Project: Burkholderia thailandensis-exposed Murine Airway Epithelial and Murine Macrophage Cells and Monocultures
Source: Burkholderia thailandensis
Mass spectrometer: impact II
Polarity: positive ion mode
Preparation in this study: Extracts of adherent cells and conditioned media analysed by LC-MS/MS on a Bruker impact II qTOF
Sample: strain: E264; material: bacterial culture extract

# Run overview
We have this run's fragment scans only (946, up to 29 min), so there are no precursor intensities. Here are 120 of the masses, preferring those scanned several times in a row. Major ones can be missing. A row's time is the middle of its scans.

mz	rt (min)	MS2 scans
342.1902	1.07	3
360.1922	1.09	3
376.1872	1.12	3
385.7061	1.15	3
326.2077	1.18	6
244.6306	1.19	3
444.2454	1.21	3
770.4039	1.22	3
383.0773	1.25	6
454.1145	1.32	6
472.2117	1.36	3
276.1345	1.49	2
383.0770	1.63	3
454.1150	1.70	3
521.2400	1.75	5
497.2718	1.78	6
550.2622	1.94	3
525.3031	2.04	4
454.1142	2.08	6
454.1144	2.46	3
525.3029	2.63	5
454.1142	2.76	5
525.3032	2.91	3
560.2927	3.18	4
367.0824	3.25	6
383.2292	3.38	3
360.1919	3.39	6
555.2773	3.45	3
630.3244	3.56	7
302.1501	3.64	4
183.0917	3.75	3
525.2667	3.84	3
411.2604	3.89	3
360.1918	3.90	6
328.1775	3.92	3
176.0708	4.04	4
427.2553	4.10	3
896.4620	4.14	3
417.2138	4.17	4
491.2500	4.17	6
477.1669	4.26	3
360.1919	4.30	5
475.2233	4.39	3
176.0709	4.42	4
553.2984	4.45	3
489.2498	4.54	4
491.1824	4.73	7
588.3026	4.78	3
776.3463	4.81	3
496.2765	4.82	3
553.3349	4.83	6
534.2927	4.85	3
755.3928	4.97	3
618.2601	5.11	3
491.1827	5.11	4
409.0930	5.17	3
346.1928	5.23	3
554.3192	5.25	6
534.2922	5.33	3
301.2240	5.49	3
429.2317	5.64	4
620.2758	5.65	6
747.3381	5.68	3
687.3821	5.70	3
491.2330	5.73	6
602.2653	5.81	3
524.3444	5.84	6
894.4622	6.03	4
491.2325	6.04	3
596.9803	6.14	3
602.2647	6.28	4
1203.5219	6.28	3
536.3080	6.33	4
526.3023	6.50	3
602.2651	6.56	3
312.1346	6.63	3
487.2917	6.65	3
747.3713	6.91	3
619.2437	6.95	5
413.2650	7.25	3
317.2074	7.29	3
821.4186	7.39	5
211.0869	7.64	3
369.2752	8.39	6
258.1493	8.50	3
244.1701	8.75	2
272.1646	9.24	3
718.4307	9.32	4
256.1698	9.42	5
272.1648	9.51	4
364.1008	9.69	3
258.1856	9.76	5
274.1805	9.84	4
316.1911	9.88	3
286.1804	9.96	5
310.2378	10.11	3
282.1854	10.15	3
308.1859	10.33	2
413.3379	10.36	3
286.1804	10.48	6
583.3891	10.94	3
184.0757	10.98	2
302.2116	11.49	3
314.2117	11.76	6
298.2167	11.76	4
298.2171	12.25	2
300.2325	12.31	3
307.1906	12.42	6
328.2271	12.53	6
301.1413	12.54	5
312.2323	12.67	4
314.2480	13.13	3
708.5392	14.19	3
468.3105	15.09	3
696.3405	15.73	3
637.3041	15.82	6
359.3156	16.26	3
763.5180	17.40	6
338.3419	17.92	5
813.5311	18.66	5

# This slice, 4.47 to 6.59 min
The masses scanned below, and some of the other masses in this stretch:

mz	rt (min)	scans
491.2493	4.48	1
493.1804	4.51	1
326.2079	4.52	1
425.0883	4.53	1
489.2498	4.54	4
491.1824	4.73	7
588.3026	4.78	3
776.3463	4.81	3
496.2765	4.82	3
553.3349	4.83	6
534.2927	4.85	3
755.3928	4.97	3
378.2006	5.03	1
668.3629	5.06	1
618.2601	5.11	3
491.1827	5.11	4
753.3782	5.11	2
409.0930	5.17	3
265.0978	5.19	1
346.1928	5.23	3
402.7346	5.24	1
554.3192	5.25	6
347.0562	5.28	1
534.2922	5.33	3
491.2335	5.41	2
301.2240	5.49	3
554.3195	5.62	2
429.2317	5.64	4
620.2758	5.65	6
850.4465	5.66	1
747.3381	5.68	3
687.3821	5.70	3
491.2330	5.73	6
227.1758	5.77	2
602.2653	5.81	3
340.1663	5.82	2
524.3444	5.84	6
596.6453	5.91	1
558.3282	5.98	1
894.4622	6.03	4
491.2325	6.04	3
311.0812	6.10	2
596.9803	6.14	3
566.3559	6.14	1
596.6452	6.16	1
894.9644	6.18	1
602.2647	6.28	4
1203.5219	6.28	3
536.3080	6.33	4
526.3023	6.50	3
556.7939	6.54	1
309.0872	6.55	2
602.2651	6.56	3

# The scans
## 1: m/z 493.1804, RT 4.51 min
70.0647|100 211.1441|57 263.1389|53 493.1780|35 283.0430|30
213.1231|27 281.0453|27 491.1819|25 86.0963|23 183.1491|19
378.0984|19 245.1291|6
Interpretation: Fragments with one fitting formula: 86.0963 C5H12N+, 70.0647 C4H8N+. No confident formula. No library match.

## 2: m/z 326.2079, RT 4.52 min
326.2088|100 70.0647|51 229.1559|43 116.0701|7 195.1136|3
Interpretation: [M+H]+ of C16H27N3O4; a weak lead is Pro-Pro-Ile, CCC(C)C(NC(=O)C1CCCN1C(=O)C1CCCN1)C(=O)O or something close to it. Estimated probability 0.52.
Possible structures for C16H27N3O4 [M+H]+ (probability):
- Pro-Pro-Ile, CCC(C)C(NC(=O)C1CCCN1C(=O)C1CCCN1)C(=O)O, p=10%
- Pro-Pro-Leu, CC(C)CC(NC(=O)C1CCCN1C(=O)C1CCCN1)C(=O)O, p=8%
- none of these, p=82%
Peaks:
- 326.2088 = C16H28N3O4+ precursor
- 195.1136 = C10H15N2O2+
- 116.0701 = C5H10NO2+
- 70.0647 = C4H8N+

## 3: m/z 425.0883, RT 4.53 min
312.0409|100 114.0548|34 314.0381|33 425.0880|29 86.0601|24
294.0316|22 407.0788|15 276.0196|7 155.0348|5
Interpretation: [M+H]+ of C16H22Cl2N2O7; best candidate, uncertain: CC(=O)NC(C)C(=O)NC1C2C(=C(O)CC(O)C2O)C(=O)OC1(C)C(Cl)Cl. Estimated probability 0.56.
Possible structures for C16H22Cl2N2O7 [M+H]+ (probability):
- CC(=O)NC(C)C(=O)NC1C2C(=C(O)CC(O)C2O)C(=O)OC1(C)C(Cl)Cl, p=56%
- none of these, p=44%
Peaks:
- 425.0880 = C16H23Cl2N2O7+ precursor
- 312.0409 = C11H16Cl2NO5+
- 294.0316 = C14H12Cl2N2O+•
- 276.0196 = C11H12Cl2NO3+
- 155.0348 = C7H7O4+
- 114.0548 = C5H8NO2+
- 86.0601 = C4H8NO+

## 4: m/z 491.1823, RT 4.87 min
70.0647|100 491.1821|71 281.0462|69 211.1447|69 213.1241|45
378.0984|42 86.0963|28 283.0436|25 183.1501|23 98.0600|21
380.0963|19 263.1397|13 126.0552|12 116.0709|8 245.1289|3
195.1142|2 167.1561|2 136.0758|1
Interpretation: Fragments with one fitting formula: 126.0552 C6H8NO2+, 116.0709 C5H10NO2+, 98.0600 C5H8NO+, 86.0963 C5H12N+, 70.0647 C4H8N+. No confident formula. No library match.

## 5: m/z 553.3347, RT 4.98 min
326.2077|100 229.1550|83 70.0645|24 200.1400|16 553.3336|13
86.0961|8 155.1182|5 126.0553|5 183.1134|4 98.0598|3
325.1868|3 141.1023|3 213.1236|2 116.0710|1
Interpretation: [M+H]+ of C26H44N6O7; a weak lead is CCC(C)C(NC(=O)C(N)CC(N)=O)C(=O)N1CCCC1C(=O)N1CCCC1C(=O)NC(CC(C)C)C(=O)O or something close to it. Estimated probability 0.53. Class: Polypeptides.
Peaks:
- 553.3336 = C26H45N6O7+ precursor
- 326.2077 = C16H28N3O4+
- 229.1550 = C11H21N2O3+
- 200.1400 = C9H18N3O2+
- 183.1134 = C9H15N2O2+
- 155.1182 = C8H15N2O+
- 126.0553 = C6H8NO2+
- 86.0961 = C5H12N+
- 70.0645 = C4H8N+

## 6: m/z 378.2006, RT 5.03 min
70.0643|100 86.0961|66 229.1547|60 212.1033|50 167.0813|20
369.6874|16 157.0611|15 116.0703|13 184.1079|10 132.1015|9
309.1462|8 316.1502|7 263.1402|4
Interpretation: Fragments with one fitting formula: 167.0813 C8H11N2O2+, 157.0611 C6H9N2O3+, 132.1015 C6H14NO2+, 116.0703 C5H10NO2+, 86.0961 C5H12N+. No confident formula. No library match.

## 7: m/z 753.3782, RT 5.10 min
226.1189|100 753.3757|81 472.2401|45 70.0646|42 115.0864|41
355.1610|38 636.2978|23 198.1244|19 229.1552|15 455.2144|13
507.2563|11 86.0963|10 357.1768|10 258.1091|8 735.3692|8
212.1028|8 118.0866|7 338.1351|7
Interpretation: Likely formula C33H52N8O12 ([M+H]+, ion C33H53N8O12+). Estimated probability 0.90.
Peaks:
- 753.3757 = C33H53N8O12+ precursor
- 735.3692 = C33H51N8O11+ loss of H2O
- 636.2978 = C28H42N7O10+
- 357.1768 = C15H25N4O6+
- 355.1610 = C15H23N4O6+
- 229.1552 = C11H21N2O3+
- 226.1189 = C10H16N3O3+
- 212.1028 = C9H14N3O3+
- 198.1244 = C9H16N3O2+
- 118.0866 = C5H12NO2+
- 115.0864 = C5H11N2O+
- 86.0963 = C5H12N+
- 70.0646 = C4H8N+

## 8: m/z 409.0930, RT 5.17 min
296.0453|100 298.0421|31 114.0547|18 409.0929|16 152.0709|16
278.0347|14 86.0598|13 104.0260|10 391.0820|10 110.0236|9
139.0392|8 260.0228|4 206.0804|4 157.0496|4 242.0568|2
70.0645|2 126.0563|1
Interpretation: Likely formula C16H22Cl2N2O6 ([M+H]+, ion C16H23Cl2N2O6+). Estimated probability 0.89.
Possible structures for C16H22Cl2N2O6 [M+H]+ (probability):
- CC(=O)NC(C)C(=O)NC1C2CC(O)CC(O)=C2C(=O)OC1(C)C(Cl)Cl (in silico), p=18%
- none of these, p=82%
Peaks:
- 409.0929 = C16H23Cl2N2O6+ precursor
- 391.0820 = C16H21Cl2N2O5+ loss of H2O
- 296.0453 = C11H16Cl2NO4+
- 278.0347 = C11H14Cl2NO3+
- 152.0709 = C8H10NO2+
- 139.0392 = C7H7O3+
- 114.0547 = C5H8NO2+
- 110.0236 = C5H4NO2+
- 104.0260 = C4H7ClN+
- 86.0598 = C4H8NO+

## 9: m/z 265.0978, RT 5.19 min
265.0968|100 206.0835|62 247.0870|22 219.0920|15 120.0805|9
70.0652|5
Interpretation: Ion formula probably C16H13N2O2+. Estimated probability 0.54.
Possible structures for C16H12N2O2 [M+H]+ (probability):
- Perlolyrine, OCc1ccc(-c2nccc3c2[nH]c2ccccc23)o1, p=39%
- none of these, p=61%
Peaks:
- 265.0968 = C16H13N2O2+ precursor
- 247.0870 = C16H11N2O+ loss of H2O
- 219.0920 = C15H11N2+ loss of CH2O2
- 206.0835 = C14H10N2+•

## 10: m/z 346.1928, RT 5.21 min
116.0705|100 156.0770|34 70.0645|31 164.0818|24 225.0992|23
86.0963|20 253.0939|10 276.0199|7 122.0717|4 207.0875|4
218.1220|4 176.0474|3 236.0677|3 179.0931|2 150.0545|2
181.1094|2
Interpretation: Fragments with one fitting formula: 156.0770 C6H10N3O2+, 116.0705 C5H10NO2+, 86.0963 C5H12N+. No confident formula. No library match.

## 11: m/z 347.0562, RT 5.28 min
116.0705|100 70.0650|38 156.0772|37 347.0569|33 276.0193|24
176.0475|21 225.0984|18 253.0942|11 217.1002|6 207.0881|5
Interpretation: Fragments with one fitting formula: 116.0705 C5H10NO2+, 70.0650 C4H8N+. No confident formula. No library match.

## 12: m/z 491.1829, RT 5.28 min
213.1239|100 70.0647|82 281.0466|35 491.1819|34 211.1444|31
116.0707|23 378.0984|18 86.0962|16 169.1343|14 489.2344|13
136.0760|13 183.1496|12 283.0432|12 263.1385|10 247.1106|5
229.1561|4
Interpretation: Fragments with one fitting formula: 136.0760 C8H10NO+, 116.0707 C5H10NO2+, 86.0962 C5H12N+, 70.0647 C4H8N+. No confident formula. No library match.

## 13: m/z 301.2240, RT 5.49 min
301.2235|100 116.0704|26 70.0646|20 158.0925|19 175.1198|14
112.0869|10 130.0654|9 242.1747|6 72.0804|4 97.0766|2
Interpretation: [M+H]+ of C14H28N4O3; a weak lead is 5-(diaminomethylideneamino)-2-(octanoylamino)pentanoic acid, CCCCCCCC(=O)NC(CCCNC(=N)N)C(=O)O or something close to it. The candidate was generated in silico. Estimated probability 0.60.
Peaks:
- 301.2235 = C14H29N4O3+ precursor
- 242.1747 = C13H24NO3+ loss of CH5N3
- 175.1198 = C6H15N4O2+
- 158.0925 = C6H12N3O2+
- 130.0654 = C9H8N+
- 116.0704 = C5H10NO2+
- 112.0869 = C5H10N3+
- 97.0766 = C5H9N2+
- 72.0804 = C4H10N+
- 70.0646 = C4H8N+

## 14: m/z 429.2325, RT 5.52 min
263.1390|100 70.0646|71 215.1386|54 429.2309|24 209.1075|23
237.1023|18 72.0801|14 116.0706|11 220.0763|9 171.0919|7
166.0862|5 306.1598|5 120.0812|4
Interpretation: Fragments with one fitting formula: 171.0919 C11H11N2+, 166.0862 C9H12NO2+, 116.0706 C5H10NO2+. No confident formula. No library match.

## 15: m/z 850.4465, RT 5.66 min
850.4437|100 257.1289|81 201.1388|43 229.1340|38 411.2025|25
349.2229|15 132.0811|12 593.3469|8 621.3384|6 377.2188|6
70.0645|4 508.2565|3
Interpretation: Ion formula probably C42H60N9O10+. Estimated probability 0.59.
Peaks:
- 850.4437 = C42H60N9O10+ precursor
- 411.2025 = C22H27N4O4+
- 257.1289 = C15H17N2O2+
- 229.1340 = C14H17N2O+
- 201.1388 = C13H17N2+
- 132.0811 = C9H10N+
- 70.0645 = C4H8N+

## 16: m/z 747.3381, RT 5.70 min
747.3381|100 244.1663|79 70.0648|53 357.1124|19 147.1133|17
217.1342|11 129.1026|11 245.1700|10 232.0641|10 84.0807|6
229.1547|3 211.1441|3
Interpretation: Fragments with one fitting formula: 129.1026 C6H13N2O+, 84.0807 C5H10N+, 70.0648 C4H8N+. No confident formula. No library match.

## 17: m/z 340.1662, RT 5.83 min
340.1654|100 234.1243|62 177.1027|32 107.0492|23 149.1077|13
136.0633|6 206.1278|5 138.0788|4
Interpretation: Tentative formulas, best first: C19H22N3O3+ 0.61. The first would be C19H21N3O3 as [M+H]+. If C19H22N3O3+: fragments: 234.1243 C12H16N3O2+, 206.1278 C11H16N3O+, 177.1027 C10H13N2O+, 149.1077 C9H13N2+, 107.0492 C7H7O+. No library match.

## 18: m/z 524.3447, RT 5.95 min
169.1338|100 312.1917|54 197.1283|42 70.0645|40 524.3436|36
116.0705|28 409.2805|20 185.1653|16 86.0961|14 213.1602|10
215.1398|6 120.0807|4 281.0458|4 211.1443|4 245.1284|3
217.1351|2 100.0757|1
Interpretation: [M+H]+ of C26H45N5O6; a weak lead is CC(C)CC(NC(=O)C(N)C(C)C)C(=O)N1CCCC1C(=O)NC(C(=O)N1CCCC1C(=O)O)C(C)C or something close to it. Estimated probability 0.60.
Peaks:
- 524.3436 = C26H46N5O6+ precursor
- 409.2805 = C21H37N4O4+
- 312.1917 = C15H26N3O4+
- 215.1398 = C10H19N2O3+
- 213.1602 = C11H21N2O2+
- 197.1283 = C10H17N2O2+
- 185.1653 = C10H21N2O+
- 169.1338 = C9H17N2O+
- 120.0807 = C8H10N+
- 116.0705 = C5H10NO2+
- 86.0961 = C5H12N+
- 70.0645 = C4H8N+

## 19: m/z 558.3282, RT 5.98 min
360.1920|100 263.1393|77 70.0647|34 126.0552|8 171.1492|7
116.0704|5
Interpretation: Likely CC(C)C(N)C(=O)NC(C(=O)N1CCCC1C(=O)N1CCCC1C(=O)NC(Cc1ccccc1)C(=O)O)C(C)C or a close isomer (C29H43N5O6, [M+H]+). Estimated probability 0.78.
Peaks:
- 360.1920 = C19H26N3O4+
- 263.1393 = C14H19N2O3+
- 171.1492 = C9H19N2O+
- 126.0552 = C6H8NO2+
- 116.0704 = C5H10NO2+
- 70.0647 = C4H8N+

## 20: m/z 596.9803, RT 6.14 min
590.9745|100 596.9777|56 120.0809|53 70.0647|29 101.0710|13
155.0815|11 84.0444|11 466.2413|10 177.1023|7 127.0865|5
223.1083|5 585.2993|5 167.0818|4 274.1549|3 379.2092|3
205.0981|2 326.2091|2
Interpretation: Fragments with one fitting formula: 155.0815 C7H11N2O2+, 127.0865 C6H11N2O+, 120.0809 C8H10N+, 101.0710 C4H9N2O+, 84.0444 C4H6NO+, 70.0647 C4H8N+. No confident formula. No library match.

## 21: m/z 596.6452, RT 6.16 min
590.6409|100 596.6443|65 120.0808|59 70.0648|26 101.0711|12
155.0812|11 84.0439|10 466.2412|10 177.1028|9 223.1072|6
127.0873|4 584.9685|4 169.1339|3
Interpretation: Fragments with one fitting formula: 155.0812 C7H11N2O2+, 120.0808 C8H10N+, 101.0711 C4H9N2O+, 84.0439 C4H6NO+, 70.0648 C4H8N+. No confident formula. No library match.

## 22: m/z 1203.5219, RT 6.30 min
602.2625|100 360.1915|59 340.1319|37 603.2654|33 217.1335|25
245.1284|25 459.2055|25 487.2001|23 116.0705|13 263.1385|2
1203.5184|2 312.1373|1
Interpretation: Ion formula C58H79N10O14S2+; adduct and structure open. Estimated probability 0.95. Class: Polypeptides.
Peaks:
- 1203.5184 = C58H79N10O14S2+ precursor
- 217.1335 = C13H17N2O+
- 116.0705 = C5H10NO2+

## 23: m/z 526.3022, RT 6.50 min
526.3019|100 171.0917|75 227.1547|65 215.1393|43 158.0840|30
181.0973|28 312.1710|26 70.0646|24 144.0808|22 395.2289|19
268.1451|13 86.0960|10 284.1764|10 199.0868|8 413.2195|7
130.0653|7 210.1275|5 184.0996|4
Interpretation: Ion formula probably C28H40N5O5+. Estimated probability 0.66.
Possible structures for C28H39N5O5 [M+H]+ (probability):
- CC(C)CC1NC(C(=O)NCC(=O)N2CCCC2C(=O)NC(C(=O)O)C(C)C)Cc2c[nH]c3cccc1c23 (in silico), p=11%
- none of these, p=89%
Peaks:
- 526.3019 = C28H40N5O5+ precursor
- 395.2289 = C19H31N4O5+
- 312.1710 = C18H22N3O2+
- 284.1764 = C17H22N3O+
- 268.1451 = C16H18N3O+
- 227.1547 = C15H19N2+
- 215.1393 = C10H19N2O3+
- 210.1275 = C15H16N+
- 199.0868 = C12H11N2O+
- 181.0973 = C9H13N2O2+
- 171.0917 = C11H11N2+
- 158.0840 = C10H10N2+•
- 144.0808 = C10H10N+
- 130.0653 = C9H8N+
- 86.0960 = C5H12N+
- 70.0646 = C4H8N+

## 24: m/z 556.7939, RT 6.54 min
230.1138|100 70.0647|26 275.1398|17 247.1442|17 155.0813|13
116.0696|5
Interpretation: Fragments with one fitting formula: 155.0813 C7H11N2O2+, 70.0647 C4H8N+. No confident formula. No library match.

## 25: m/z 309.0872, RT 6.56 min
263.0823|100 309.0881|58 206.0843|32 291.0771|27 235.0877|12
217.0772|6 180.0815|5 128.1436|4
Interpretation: Likely Flazin, O=C(O)c1cc2c([nH]c3ccccc32)c(-c2ccc(CO)o2)n1 (C17H12N2O4, [M+H]+). Estimated probability 0.78. Class: Harmala alkaloids.
Possible structures for C17H12N2O4 [M+H]+ (probability):
- Flazin, O=C(O)c1cc2c([nH]c3ccccc32)c(-c2ccc(CO)o2)n1, p=78%
- none of these, p=22%
Peaks:
- 309.0881 = C17H13N2O4+ precursor
- 291.0771 = C17H11N2O3+ loss of H2O
- 263.0823 = C16H11N2O2+ loss of CH2O2
- 206.0843 = C14H10N2+•
- 180.0815 = C13H10N+

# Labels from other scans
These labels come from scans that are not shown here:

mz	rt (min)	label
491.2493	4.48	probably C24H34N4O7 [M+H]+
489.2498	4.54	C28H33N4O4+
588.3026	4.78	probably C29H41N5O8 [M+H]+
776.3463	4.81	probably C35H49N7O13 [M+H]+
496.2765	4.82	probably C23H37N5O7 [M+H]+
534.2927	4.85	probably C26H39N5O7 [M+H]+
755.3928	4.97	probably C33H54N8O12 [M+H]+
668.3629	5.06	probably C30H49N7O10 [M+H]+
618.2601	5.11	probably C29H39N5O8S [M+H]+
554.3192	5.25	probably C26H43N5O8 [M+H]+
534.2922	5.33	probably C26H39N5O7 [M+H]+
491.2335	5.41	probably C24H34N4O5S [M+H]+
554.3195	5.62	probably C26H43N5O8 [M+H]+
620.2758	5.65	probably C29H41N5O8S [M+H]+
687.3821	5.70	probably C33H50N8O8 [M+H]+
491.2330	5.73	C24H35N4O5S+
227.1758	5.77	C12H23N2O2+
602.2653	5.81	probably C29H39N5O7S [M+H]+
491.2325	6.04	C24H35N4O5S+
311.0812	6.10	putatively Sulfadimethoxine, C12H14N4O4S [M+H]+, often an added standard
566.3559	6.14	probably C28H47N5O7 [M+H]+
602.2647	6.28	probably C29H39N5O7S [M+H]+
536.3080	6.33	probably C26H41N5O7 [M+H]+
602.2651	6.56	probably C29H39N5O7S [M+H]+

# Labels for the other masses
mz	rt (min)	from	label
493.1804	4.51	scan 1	unknown
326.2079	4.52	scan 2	tentatively Pro-Pro-Ile or an isomer, C16H27N3O4 [M+H]+
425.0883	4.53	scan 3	tentatively CC(=O)NC(C)C(=O)NC1C2C(=C(O)CC(O)C2O)C(=O)OC1(C)C(Cl)Cl, C16H22Cl2N2O7 [M+H]+
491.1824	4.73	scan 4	unknown
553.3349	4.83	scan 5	tentatively CCC(C)C(NC(=O)C(N)CC(N)=O)C(=O)N1CCCC1C(=O)N1CCCC1C(=O)NC(CC(C)C)C(=O)O or an isomer, C26H44N6O7 [M+H]+
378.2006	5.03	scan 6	unknown
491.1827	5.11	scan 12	unknown
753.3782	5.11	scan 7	probably C33H52N8O12 [M+H]+
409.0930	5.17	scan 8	probably C16H22Cl2N2O6 [M+H]+
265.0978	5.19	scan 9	tentatively C16H13N2O2+
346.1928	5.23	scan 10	unknown
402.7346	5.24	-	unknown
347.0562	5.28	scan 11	unknown
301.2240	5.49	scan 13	tentatively 5-(diaminomethylideneamino)-2-(octanoylamino)pentanoic acid or an isomer, C14H28N4O3 [M+H]+
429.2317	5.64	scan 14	unknown
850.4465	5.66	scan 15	tentatively C42H60N9O10+
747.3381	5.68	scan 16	unknown
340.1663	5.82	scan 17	unknown
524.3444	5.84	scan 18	tentatively CC(C)CC(NC(=O)C(N)C(C)C)C(=O)N1CCCC1C(=O)NC(C(=O)N1CCCC1C(=O)O)C(C)C or an isomer, C26H45N5O6 [M+H]+
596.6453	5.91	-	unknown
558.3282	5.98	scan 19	likely CC(C)C(N)C(=O)NC(C(=O)N1CCCC1C(=O)N1CCCC1C(=O)NC(Cc1ccccc1)C(=O)O)C(C)C or an isomer, C29H43N5O6 [M+H]+
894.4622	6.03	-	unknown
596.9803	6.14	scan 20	unknown
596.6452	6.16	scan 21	unknown
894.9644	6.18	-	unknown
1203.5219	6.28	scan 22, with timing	probably [2M+H]+ of the molecule that gives 602.2647 (C29H39N5O7S)
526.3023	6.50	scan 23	tentatively C28H40N5O5+
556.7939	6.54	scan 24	unknown
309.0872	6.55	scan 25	likely Flazin, C17H12N2O4 [M+H]+

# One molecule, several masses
- At 6.28 min, 2 masses probably come from one molecule, C29H39N5O7S: 602.2647 [M+H]+ and 1203.5219 [2M+H]+.